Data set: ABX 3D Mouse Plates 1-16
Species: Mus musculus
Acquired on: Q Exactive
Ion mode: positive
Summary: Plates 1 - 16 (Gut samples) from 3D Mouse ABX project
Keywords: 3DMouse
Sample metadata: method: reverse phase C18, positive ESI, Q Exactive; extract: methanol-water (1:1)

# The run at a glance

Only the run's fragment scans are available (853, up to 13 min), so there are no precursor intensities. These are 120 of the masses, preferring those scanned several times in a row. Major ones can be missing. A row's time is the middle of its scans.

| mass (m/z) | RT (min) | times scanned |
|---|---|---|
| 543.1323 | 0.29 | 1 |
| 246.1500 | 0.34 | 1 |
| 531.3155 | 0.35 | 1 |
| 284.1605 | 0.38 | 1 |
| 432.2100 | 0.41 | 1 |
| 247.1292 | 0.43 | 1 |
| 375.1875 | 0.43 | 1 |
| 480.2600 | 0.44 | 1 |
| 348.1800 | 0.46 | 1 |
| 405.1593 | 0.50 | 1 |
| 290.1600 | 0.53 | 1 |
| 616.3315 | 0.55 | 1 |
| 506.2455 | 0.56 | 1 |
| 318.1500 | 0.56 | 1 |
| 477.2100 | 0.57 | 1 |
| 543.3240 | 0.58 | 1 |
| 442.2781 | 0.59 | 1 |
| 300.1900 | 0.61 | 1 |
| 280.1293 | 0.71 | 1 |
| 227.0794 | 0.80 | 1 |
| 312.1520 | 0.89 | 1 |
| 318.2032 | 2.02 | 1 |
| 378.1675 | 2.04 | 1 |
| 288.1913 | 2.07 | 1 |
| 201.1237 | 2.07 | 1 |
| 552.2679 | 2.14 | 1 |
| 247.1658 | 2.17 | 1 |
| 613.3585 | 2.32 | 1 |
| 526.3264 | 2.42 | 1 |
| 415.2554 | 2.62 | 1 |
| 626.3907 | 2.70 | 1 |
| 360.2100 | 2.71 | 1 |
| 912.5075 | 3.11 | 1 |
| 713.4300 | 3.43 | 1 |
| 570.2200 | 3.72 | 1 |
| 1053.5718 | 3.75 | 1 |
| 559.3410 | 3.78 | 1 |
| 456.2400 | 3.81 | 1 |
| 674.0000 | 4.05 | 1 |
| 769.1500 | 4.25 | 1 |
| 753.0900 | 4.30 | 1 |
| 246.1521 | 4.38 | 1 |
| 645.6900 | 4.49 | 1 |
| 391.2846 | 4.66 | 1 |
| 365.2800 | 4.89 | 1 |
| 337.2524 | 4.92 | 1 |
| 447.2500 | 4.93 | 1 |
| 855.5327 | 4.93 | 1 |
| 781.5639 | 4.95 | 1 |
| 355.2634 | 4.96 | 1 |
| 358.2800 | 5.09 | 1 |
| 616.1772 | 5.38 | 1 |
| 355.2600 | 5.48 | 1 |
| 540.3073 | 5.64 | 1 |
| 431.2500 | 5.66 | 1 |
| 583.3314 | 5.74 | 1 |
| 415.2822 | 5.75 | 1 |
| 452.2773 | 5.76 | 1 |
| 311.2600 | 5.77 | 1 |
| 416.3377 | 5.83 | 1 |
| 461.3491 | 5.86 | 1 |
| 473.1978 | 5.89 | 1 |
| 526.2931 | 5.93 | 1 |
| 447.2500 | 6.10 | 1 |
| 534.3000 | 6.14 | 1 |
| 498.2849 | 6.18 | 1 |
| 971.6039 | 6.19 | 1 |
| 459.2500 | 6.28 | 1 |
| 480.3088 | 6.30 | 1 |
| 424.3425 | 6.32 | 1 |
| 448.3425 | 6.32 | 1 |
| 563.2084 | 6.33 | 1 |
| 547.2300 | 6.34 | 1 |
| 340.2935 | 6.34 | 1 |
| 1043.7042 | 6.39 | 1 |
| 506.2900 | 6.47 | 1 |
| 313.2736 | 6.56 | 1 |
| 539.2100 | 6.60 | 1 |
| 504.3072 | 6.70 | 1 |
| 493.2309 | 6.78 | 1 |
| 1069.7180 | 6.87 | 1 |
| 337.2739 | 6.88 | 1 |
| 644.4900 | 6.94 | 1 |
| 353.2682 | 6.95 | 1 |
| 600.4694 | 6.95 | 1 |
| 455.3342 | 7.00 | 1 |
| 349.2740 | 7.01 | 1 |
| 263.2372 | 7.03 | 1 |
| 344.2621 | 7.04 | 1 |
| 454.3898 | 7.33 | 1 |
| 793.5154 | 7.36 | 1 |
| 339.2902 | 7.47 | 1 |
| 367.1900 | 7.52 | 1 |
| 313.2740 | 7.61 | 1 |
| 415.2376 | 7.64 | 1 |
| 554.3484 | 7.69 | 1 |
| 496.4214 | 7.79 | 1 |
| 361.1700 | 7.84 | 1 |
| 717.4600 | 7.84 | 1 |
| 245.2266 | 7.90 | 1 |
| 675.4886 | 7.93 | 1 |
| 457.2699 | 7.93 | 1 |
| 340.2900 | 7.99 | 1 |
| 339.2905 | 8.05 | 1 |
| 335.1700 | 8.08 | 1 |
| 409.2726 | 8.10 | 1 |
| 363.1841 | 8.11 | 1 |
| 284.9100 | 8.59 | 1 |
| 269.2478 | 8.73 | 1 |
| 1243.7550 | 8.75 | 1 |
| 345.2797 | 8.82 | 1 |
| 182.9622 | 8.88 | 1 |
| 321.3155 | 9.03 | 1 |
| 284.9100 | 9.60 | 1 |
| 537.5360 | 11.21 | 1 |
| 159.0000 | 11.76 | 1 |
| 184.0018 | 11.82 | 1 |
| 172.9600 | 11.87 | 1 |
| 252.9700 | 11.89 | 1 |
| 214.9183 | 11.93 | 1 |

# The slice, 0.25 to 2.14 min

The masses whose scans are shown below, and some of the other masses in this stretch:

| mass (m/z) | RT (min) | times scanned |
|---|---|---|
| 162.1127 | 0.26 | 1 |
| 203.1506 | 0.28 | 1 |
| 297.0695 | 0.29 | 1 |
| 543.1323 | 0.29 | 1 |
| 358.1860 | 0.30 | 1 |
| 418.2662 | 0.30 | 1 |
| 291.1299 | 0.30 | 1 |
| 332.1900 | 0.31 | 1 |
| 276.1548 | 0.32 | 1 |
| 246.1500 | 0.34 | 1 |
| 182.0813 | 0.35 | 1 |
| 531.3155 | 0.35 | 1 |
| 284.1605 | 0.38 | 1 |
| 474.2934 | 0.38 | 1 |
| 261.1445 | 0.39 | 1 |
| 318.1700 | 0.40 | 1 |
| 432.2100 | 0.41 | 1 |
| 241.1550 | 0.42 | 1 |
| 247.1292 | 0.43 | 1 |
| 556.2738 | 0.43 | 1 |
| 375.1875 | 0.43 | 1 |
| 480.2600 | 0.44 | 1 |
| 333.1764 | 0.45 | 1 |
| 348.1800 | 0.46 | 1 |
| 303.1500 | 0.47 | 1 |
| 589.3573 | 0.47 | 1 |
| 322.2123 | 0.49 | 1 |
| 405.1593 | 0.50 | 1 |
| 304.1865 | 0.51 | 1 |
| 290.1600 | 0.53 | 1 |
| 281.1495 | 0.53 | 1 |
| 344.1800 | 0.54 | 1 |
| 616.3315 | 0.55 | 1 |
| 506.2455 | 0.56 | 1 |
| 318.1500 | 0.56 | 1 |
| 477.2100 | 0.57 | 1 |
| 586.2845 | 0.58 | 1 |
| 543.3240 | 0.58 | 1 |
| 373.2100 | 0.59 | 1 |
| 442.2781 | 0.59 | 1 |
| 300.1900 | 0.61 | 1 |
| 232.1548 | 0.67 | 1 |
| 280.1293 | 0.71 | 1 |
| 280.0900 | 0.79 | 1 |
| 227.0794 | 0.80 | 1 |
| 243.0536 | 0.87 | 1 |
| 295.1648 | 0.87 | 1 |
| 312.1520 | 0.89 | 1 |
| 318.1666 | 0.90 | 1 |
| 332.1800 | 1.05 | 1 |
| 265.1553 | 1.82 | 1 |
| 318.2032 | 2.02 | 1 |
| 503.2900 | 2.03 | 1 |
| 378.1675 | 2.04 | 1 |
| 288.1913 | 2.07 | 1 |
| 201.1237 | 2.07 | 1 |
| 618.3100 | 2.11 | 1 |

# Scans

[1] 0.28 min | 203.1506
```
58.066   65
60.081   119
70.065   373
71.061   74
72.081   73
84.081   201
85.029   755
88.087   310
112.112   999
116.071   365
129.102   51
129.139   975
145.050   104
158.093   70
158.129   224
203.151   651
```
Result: Likely formula C8H18N4O2 ([M+H]+, ion C8H19N4O2+). Estimated probability 0.83. Class: Carboxylic acids and derivatives.
Ranked candidates for C8H18N4O2 [M+H]+: Symmetric dimethylarginine, CN=C(NC)NCCCC(N)C(=O)O: 0.24 | other: 0.76
Peak formulas, by exact mass: 58.066: C3H8N+ loss of C5H11N3O2 | 60.081: C3H10N+ loss of C5H9N3O2 | 70.065: C4H8N+ loss of C4H11N3O2 | 71.061: C3H7N2+ loss of C5H12N2O2 | 72.081: C4H10N+ loss of C4H9N3O2 | 84.081: C5H10N+ loss of C3H9N3O2 | 85.029: C4H5O2+ loss of C4H14N4 | 88.087: C3H10N3+ loss of C5H9NO2 | 112.112: C7H14N+ loss of CH5N3O2 | 116.071: C5H10NO2+ loss of C3H9N3 | 129.102: C6H13N2O+ loss of C2H6N2O | 129.139: C7H17N2+ loss of CH2N2O2 | 158.093: C6H12N3O2+ loss of C2H7N | 158.129: C7H16N3O+ loss of CH3NO | 203.151: C8H19N4O2+ precursor

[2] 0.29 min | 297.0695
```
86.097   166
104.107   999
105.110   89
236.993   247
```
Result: Likely Glycero-3-phosphocholine, C[N+](C)(C)CCOP(=O)([O-])OCC(O)CO (C8H20NO6P, [M+K]+). The selected precursor is its M+1 isotope peak. Estimated probability 0.79.

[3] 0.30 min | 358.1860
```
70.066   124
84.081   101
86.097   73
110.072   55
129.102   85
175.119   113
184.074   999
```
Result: Low-mass fragments fit 129.102 C6H13N2O+, 110.072 C5H8N3+, 86.097 C5H12N+, 84.081 C5H10N+, 70.066 C4H8N+. No confident formula. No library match.

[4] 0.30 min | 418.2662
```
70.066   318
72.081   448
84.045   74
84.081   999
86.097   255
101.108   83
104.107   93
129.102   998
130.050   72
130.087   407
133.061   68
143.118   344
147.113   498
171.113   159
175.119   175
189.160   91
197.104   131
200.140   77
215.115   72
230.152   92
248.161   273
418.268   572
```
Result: Ion formula probably C18H36N5O6+. Estimated probability 0.59.
Peak formulas, by exact mass: 70.066: C4H8N+ | 72.081: C4H10N+ | 84.045: C4H6NO+ | 84.081: C5H10N+ | 86.097: C5H12N+ | 101.108: C5H13N2+ | 104.107: C5H14NO+ | 129.102: C6H13N2O+ | 130.050: C5H8NO3+ | 130.087: C6H12NO2+ | 133.061: C4H9N2O3+ | 143.118: C7H15N2O+ | 147.113: C6H15N2O2+ | 171.113: C8H15N2O2+ | 175.119: C6H15N4O2+ | 189.160: C9H21N2O2+ | 197.104: C8H13N4O2+ | 200.140: C9H18N3O2+ | 215.115: C8H15N4O3+ | 248.161: C10H22N3O4+ loss of C8H14N2O2 | 418.268: C18H36N5O6+ precursor

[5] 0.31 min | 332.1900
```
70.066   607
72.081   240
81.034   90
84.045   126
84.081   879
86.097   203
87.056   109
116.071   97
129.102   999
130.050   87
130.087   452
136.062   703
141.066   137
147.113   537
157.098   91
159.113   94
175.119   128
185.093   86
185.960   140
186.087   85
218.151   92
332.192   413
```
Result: Low-mass fragments fit 159.113 C7H15N2O2+, 147.113 C6H15N2O2+, 136.062 C5H6N5+, 130.087 C6H12NO2+, 130.050 C5H8NO3+, 129.102 C6H13N2O+, 116.071 C5H10NO2+, 87.056 C3H7N2O+, 86.097 C5H12N+, 84.081 C5H10N+, 84.045 C4H6NO+, 81.034 C5H5O+, 72.081 C4H10N+, 70.066 C4H8N+. No confident formula. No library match.

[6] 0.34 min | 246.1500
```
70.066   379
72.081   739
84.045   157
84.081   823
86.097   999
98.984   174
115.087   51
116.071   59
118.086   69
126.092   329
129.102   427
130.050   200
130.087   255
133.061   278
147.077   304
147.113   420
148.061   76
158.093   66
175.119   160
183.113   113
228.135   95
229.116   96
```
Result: Low-mass fragments fit 126.092 C7H12NO+, 116.071 C5H10NO2+, 86.097 C5H12N+, 84.081 C5H10N+, 84.045 C4H6NO+, 72.081 C4H10N+, 70.066 C4H8N+. Formula candidates: C15H20NO2+ 0.23. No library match.

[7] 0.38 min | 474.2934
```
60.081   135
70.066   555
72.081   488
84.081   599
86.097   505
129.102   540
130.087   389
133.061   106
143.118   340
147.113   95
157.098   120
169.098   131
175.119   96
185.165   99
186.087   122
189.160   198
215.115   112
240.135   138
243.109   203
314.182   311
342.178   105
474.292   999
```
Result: Likely formula C21H39N5O7 ([M+H]+, ion C21H40N5O7+). Estimated probability 0.85.
Ranked candidates for C21H39N5O7 [M+H]+: CC(C)CC(N)C(=O)NC(C(=O)NC(CC(=O)O)C(=O)NC(CCCCN)C(=O)O)C(C)C (in silico): 0.08 | CC(C)CC(NC(=O)C(N)C(C)C)C(=O)NC(CC(=O)O)C(=O)NC(CCCCN)C(=O)O (in silico): 0.05 | other: 0.87
Peak formulas, by exact mass: 60.081: C3H10N+ | 70.066: C4H8N+ | 72.081: C4H10N+ | 84.081: C5H10N+ | 86.097: C5H12N+ | 129.102: C6H13N2O+ | 130.087: C6H12NO2+ | 133.061: C4H9N2O3+ | 143.118: C7H15N2O+ | 147.113: C6H15N2O2+ | 157.098: C7H13N2O2+ | 169.098: C8H13N2O2+ | 175.119: C6H15N4O2+ | 185.165: C10H21N2O+ | 186.087: C7H12N3O3+ | 189.160: C9H21N2O2+ | 215.115: C8H15N4O3+ | 240.135: C11H18N3O3+ | 243.109: C9H15N4O4+ | 314.182: C13H24N5O4+ loss of C8H16O3 | 342.178: C14H24N5O5+ loss of C7H16O2 | 474.292: C21H40N5O7+ precursor

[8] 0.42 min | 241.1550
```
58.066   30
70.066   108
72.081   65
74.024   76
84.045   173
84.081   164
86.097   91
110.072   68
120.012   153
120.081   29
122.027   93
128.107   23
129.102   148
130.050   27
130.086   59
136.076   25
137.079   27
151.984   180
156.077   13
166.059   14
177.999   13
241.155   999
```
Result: Composition C12H21N2O3+; not identified further. Estimated probability 0.91. Class: Carboxylic acids and derivatives. This scan alone may not settle the call.
Ranked candidates for C12H20N2O3 [M+H]+: 6-amino-2-(hex-5-ynoylamino)hexanoic acid, C#CCCCC(=O)NC(CCCCN)C(=O)O: 0.10 | O=C(NC1(C(=O)O)CCCC1)C1CCCCN1: 0.05 | other: 0.85
Peak formulas, by exact mass: 58.066: C3H8N+ loss of C9H13NO3 | 70.066: C4H8N+ loss of C8H13NO3 | 72.081: C4H10N+ loss of C8H11NO3 | 74.024: C2H4NO2+ loss of C10H17NO | 84.045: C4H6NO+ loss of C8H15NO2 | 84.081: C5H10N+ loss of C7H11NO3 | 86.097: C5H12N+ loss of C7H9NO3 | 120.081: C8H10N+ loss of C4H11NO3 | 128.107: C7H14NO+ loss of C5H7NO2 | 129.102: C6H13N2O+ loss of C6H8O2 | 130.050: C5H8NO3+ loss of C7H13N | 130.086: C6H12NO2+ loss of C6H9NO | 136.076: C8H10NO+ loss of C4H11NO2 | 241.155: C12H21N2O3+ precursor

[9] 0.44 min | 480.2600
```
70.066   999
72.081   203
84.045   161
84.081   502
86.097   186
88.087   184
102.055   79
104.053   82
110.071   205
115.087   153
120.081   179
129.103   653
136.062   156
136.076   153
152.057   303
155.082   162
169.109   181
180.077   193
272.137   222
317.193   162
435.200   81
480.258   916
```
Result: Likely formula C21H33N7O6 ([M+H]+, ion C21H34N7O6+). Estimated probability 0.70.
Peak formulas, by exact mass: 70.066: C4H8N+ | 72.081: C4H10N+ | 84.045: C4H6NO+ | 84.081: C5H10N+ | 86.097: C5H12N+ | 88.087: C3H10N3+ | 102.055: C4H8NO2+ | 110.071: C5H8N3+ | 115.087: C5H11N2O+ | 120.081: C8H10N+ | 129.103: C6H13N2O+ | 136.062: C5H6N5+ | 136.076: C8H10NO+ | 152.057: C5H6N5O+ | 155.082: C7H11N2O2+ | 169.109: C7H13N4O+ | 180.077: C8H10N3O2+ | 272.137: C10H18N5O4+ | 317.193: C12H25N6O4+ loss of C9H9NO2 | 435.200: C19H27N6O6+ loss of C2H7N | 480.258: C21H34N7O6+ precursor

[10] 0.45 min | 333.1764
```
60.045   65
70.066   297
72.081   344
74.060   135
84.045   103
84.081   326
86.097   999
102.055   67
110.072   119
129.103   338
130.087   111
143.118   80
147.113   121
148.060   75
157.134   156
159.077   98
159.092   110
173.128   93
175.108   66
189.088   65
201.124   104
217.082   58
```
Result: Ion formula probably C13H25N4O6+. Estimated probability 0.70.
Peak formulas, by exact mass: 60.045: C2H6NO+ | 70.066: C4H8N+ | 72.081: C4H10N+ | 74.060: C3H8NO+ | 84.045: C4H6NO+ | 84.081: C5H10N+ | 86.097: C5H12N+ | 102.055: C4H8NO2+ | 110.072: C5H8N3+ | 129.103: C6H13N2O+ | 130.087: C6H12NO2+ | 143.118: C7H15N2O+ loss of C6H10N2O5 | 147.113: C6H15N2O2+ loss of C7H10N2O4 | 148.060: C5H10NO4+ loss of C8H15N3O2 | 157.134: C8H17N2O+ loss of C5H8N2O5 | 159.077: C6H11N2O3+ loss of C7H14N2O3 | 159.092: C10H11N2+ | 173.128: C8H17N2O2+ loss of C5H8N2O4 | 175.108: C7H15N2O3+ loss of C6H10N2O3 | 189.088: C7H13N2O4+ loss of C6H12N2O2 | 201.124: C9H17N2O3+ loss of C4H8N2O3 | 217.082: C8H13N2O5+ loss of C5H12N2O

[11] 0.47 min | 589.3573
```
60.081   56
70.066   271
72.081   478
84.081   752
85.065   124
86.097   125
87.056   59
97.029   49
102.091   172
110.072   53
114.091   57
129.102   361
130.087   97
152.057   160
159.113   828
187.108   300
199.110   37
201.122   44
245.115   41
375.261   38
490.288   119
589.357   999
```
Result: Low-mass fragments fit 159.113 C7H15N2O2+, 130.087 C6H12NO2+, 129.102 C6H13N2O+, 102.091 C5H12NO+, 97.029 C5H5O2+, 87.056 C3H7N2O+, 86.097 C5H12N+, 85.065 C5H9O+, 84.081 C5H10N+, 72.081 C4H10N+, 70.066 C4H8N+, 60.081 C3H10N+. No confident formula. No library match.

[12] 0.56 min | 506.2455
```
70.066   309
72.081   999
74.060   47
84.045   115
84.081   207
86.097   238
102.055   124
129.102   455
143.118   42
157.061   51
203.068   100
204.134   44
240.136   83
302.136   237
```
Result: Likely formula C20H35N5O10 ([M+H]+, ion C20H36N5O10+). Estimated probability 0.88.
Ranked candidates for C20H35N5O10 [M+H]+: CC(C)C(NC(=O)C(CO)NC(=O)C(N)CC(=O)O)C(=O)NC(C(=O)NC(CO)C(=O)O)C(C)C (in silico): 0.13 | other: 0.87
Peak formulas, by exact mass: 70.066: C4H8N+ | 72.081: C4H10N+ | 74.060: C3H8NO+ | 84.045: C4H6NO+ | 84.081: C5H10N+ | 86.097: C5H12N+ | 102.055: C4H8NO2+ | 129.102: C6H13N2O+ | 143.118: C7H15N2O+ | 157.061: C6H9N2O3+ | 203.068: C7H11N2O5+ | 204.134: C8H18N3O3+ | 240.136: C11H18N3O3+ | 302.136: C12H20N3O6+

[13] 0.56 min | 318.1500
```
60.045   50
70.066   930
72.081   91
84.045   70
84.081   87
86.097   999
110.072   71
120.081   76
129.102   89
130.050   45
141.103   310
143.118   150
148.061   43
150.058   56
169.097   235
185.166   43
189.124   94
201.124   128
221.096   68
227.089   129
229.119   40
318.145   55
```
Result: [M+H]+ of C13H23N3O4S; a weak lead is Pro-Ala-Met, CSCCC(NC(=O)C(C)NC(=O)C1CCCN1)C(=O)O or something close to it. Estimated probability 0.54. Class: Carboxylic acids and derivatives.
Peak formulas, by exact mass: 60.045: C2H6NO+ | 70.066: C4H8N+ | 72.081: C4H10N+ | 84.045: C4H6NO+ | 84.081: C5H10N+ | 86.097: C5H12N+ | 110.072: C5H8N3+ | 120.081: C8H10N+ loss of C5H14N2O4S | 129.102: C6H13N2O+ loss of C7H11NO3S | 130.050: C5H8NO3+ loss of C8H16N2OS | 141.103: C7H13N2O+ loss of C6H11NO3S | 143.118: C7H15N2O+ loss of C6H9NO3S | 148.061: C5H10NO4+ loss of C8H14N2S | 150.058: C5H12NO2S+ loss of C8H12N2O2 | 169.097: C8H13N2O2+ loss of C5H11NO2S | 185.166: C10H21N2O+ loss of C3H3NO3S | 189.124: C8H17N2O3+ loss of C5H7NOS | 201.124: C9H17N2O3+ loss of C4H7NOS | 221.096: C8H17N2O3S+ loss of C5H7NO | 229.119: C10H17N2O4+ loss of C3H7NS | 318.145: C13H24N3O4S+ precursor

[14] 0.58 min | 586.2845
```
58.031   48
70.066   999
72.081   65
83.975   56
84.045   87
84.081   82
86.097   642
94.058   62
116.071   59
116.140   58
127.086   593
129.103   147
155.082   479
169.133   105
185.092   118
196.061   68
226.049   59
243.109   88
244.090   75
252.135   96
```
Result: Composition C24H40N7O10+; not identified further. This scan alone may not settle the call. Estimated probability 0.94.
Peak formulas, by exact mass: 70.066: C4H8N+ | 72.081: C4H10N+ | 84.045: C4H6NO+ | 84.081: C5H10N+ | 86.097: C5H12N+ | 116.071: C5H10NO2+ | 127.086: C6H11N2O+ | 129.103: C6H13N2O+ | 155.082: C7H11N2O2+ | 169.133: C9H17N2O+ | 185.092: C8H13N2O3+ | 196.061: C9H10NO4+ | 226.049: C13H8NO3+ | 243.109: C9H15N4O4+ | 252.135: C12H18N3O3+

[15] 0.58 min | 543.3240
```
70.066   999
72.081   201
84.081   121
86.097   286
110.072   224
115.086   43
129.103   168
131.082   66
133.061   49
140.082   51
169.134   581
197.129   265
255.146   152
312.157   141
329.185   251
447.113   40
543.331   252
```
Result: Likely formula C23H42N8O7 ([M+H]+, ion C23H43N8O7+). Estimated probability 0.83. Class: Polypeptides. This scan alone may not settle the call.
Peak formulas, by exact mass: 70.066: C4H8N+ | 72.081: C4H10N+ | 84.081: C5H10N+ | 86.097: C5H12N+ | 110.072: C5H8N3+ | 115.086: C5H11N2O+ | 129.103: C6H13N2O+ | 131.082: C5H11N2O2+ | 133.061: C4H9N2O3+ | 140.082: C6H10N3O+ | 169.134: C9H17N2O+ | 197.129: C10H17N2O2+ | 255.146: C11H19N4O3+ | 312.157: C14H22N3O5+ | 329.185: C16H27NO6+• | 543.331: C23H43N8O7+ precursor

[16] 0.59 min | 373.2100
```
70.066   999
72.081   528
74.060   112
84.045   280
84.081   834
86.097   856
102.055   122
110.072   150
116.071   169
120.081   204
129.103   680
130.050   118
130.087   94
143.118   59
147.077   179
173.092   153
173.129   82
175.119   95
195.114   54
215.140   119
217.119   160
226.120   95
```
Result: Low-mass fragments fit 173.129 C8H17N2O2+, 173.092 C7H13N2O3+, 147.077 C5H11N2O3+, 143.118 C7H15N2O+, 130.087 C6H12NO2+, 130.050 C5H8NO3+, 129.103 C6H13N2O+, 120.081 C8H10N+, 116.071 C5H10NO2+, 110.072 C5H8N3+, 102.055 C4H8NO2+, 86.097 C5H12N+, 84.081 C5H10N+, 84.045 C4H6NO+, 74.060 C3H8NO+, 72.081 C4H10N+, 70.066 C4H8N+. No confident formula. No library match.

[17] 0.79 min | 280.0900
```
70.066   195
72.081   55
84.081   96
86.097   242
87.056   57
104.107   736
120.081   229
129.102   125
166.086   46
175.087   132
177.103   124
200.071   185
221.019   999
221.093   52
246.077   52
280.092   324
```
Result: Low-mass fragments fit 129.102 C6H13N2O+, 87.056 C3H7N2O+, 86.097 C5H12N+, 84.081 C5H10N+, 72.081 C4H10N+, 70.066 C4H8N+. No confident formula. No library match.

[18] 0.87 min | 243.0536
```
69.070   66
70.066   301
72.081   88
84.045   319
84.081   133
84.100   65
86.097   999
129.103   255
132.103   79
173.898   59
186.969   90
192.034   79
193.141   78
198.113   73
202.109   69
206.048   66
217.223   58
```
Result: Ion formula probably C11H12KN2O2+. This ion alone may not settle the call.

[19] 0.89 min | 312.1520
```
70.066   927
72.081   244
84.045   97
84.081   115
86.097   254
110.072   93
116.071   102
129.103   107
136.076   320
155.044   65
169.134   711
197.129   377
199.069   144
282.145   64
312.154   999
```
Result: Low-mass fragments fit 169.134 C9H17N2O+, 129.103 C6H13N2O+, 116.071 C5H10NO2+, 86.097 C5H12N+, 84.081 C5H10N+, 84.045 C4H6NO+, 72.081 C4H10N+, 70.066 C4H8N+. No confident formula. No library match.

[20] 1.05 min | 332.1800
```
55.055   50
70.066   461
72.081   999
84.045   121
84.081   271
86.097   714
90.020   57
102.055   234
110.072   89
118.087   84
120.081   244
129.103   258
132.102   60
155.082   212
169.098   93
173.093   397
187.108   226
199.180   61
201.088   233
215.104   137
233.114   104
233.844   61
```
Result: [M+H]+ of C14H25N3O6; a weak lead is Val-Asp-Val, CC(C)C(N)C(=O)NC(CC(=O)O)C(=O)NC(C(=O)O)C(C)C or something close to it. Estimated probability 0.58.
Peak formulas, by exact mass: 55.055: C4H7+ | 70.066: C4H8N+ | 72.081: C4H10N+ | 84.045: C4H6NO+ | 84.081: C5H10N+ | 86.097: C5H12N+ | 102.055: C4H8NO2+ | 110.072: C5H8N3+ | 118.087: C5H12NO2+ | 120.081: C8H10N+ | 129.103: C6H13N2O+ | 132.102: C6H14NO2+ | 155.082: C7H11N2O2+ loss of C7H15NO4 | 169.098: C8H13N2O2+ loss of C6H13NO4 | 173.093: C7H13N2O3+ loss of C7H13NO3 | 187.108: C8H15N2O3+ loss of C6H11NO3 | 199.180: C11H23N2O+ loss of C3H3NO5 | 201.088: C8H13N2O4+ loss of C6H13NO2 | 215.104: C9H15N2O4+ loss of C5H11NO2 | 233.114: C9H17N2O5+ loss of C5H9NO

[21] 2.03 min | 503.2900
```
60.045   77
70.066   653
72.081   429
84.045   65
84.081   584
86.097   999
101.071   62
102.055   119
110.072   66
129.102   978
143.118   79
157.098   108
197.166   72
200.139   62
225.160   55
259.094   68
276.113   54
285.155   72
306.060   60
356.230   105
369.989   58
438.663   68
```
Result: Low-mass fragments fit 157.098 C7H13N2O2+, 143.118 C7H15N2O+, 129.102 C6H13N2O+, 102.055 C4H8NO2+, 101.071 C4H9N2O+, 86.097 C5H12N+, 84.081 C5H10N+, 84.045 C4H6NO+, 72.081 C4H10N+, 70.066 C4H8N+, 60.045 C2H6NO+. Formula candidates: C23H43N4O6S+ 0.13. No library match.

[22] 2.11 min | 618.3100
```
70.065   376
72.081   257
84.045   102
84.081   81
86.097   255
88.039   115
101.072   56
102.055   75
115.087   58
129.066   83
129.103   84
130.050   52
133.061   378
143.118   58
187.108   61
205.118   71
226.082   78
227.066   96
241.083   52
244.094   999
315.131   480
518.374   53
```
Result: Likely formula C25H43N7O11 ([M+H]+, ion C25H44N7O11+). Estimated probability 0.88. Class: Carboxylic acids and derivatives.
Ranked candidates for C25H43N7O11 [M+H]+: CC(NC(=O)C(CCC(N)=O)NC(=O)C(N)CC(=O)O)C(=O)NC(C(=O)NC(CO)C(=O)NC(C(=O)O)C(C)C)C(C)C (in silico): 0.15 | other: 0.85
Peak formulas, by exact mass: 70.065: C4H8N+ | 72.081: C4H10N+ | 84.045: C4H6NO+ | 84.081: C5H10N+ | 86.097: C5H12N+ | 88.039: C3H6NO2+ | 101.072: C4H9N2O+ | 102.055: C4H8NO2+ | 115.087: C5H11N2O+ | 129.066: C5H9N2O2+ | 129.103: C6H13N2O+ | 130.050: C5H8NO3+ | 133.061: C4H9N2O3+ | 143.118: C7H15N2O+ | 187.108: C8H15N2O3+ | 205.118: C8H17N2O4+

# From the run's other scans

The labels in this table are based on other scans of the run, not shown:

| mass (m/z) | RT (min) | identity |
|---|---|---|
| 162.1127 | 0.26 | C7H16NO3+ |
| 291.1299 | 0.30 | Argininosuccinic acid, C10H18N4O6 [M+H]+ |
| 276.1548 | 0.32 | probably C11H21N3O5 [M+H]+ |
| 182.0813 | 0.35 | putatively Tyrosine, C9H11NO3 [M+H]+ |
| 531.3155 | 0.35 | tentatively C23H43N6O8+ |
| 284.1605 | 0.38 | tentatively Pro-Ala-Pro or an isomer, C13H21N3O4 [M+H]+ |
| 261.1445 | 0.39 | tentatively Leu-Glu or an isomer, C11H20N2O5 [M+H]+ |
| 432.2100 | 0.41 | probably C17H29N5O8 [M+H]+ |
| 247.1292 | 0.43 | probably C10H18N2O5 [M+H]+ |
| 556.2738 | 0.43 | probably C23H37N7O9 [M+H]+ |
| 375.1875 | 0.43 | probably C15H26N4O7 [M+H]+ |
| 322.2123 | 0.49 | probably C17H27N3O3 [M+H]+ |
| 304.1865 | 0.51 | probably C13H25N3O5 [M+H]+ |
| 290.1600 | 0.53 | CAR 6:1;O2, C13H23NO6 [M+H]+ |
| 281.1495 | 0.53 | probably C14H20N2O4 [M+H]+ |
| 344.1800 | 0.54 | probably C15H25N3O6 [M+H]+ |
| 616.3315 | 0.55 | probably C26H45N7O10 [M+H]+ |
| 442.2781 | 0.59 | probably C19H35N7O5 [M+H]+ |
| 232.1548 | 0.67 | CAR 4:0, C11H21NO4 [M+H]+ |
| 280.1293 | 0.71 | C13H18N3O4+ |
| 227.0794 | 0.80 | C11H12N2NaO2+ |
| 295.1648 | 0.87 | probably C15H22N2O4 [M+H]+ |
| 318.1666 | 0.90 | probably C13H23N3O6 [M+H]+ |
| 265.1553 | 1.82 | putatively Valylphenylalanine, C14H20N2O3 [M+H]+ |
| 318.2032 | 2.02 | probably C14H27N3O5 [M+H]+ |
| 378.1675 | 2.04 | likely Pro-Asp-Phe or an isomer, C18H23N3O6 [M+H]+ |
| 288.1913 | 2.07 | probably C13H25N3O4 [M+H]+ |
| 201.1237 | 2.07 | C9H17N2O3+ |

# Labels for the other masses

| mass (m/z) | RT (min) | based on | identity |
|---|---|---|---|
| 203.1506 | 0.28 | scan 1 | probably C8H18N4O2 [M+H]+ |
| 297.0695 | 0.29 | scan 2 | perhaps an isotope peak of C8H20KNO6P+ |
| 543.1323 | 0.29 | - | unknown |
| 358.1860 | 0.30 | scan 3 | unknown |
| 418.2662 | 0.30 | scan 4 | tentatively C18H36N5O6+ |
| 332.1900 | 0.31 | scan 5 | unknown |
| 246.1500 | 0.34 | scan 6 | unknown |
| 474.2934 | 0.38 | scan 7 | probably C21H39N5O7 [M+H]+ |
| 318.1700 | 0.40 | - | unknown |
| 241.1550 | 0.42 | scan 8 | probably C12H21N2O3+ |
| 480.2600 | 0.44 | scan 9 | probably C21H33N7O6 [M+H]+ |
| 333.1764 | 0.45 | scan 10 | tentatively C13H25N4O6+ |
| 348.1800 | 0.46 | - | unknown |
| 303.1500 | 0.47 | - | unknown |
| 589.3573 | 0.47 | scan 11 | unknown |
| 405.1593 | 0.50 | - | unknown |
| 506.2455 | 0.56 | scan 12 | probably C20H35N5O10 [M+H]+ |
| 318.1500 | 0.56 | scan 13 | tentatively Pro-Ala-Met or an isomer, C13H23N3O4S [M+H]+ |
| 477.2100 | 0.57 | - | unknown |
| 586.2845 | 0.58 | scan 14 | probably C24H40N7O10+ |
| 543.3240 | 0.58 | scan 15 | probably C23H42N8O7 [M+H]+ |
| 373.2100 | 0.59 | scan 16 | unknown |
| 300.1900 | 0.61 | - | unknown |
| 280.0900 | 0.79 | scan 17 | unknown |
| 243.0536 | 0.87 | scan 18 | tentatively C11H12KN2O2+ |
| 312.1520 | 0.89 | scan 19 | unknown |
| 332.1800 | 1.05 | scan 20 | tentatively Val-Asp-Val or an isomer, C14H25N3O6 [M+H]+ |
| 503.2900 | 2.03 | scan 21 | unknown |
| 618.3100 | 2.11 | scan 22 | probably C25H43N7O11 [M+H]+ |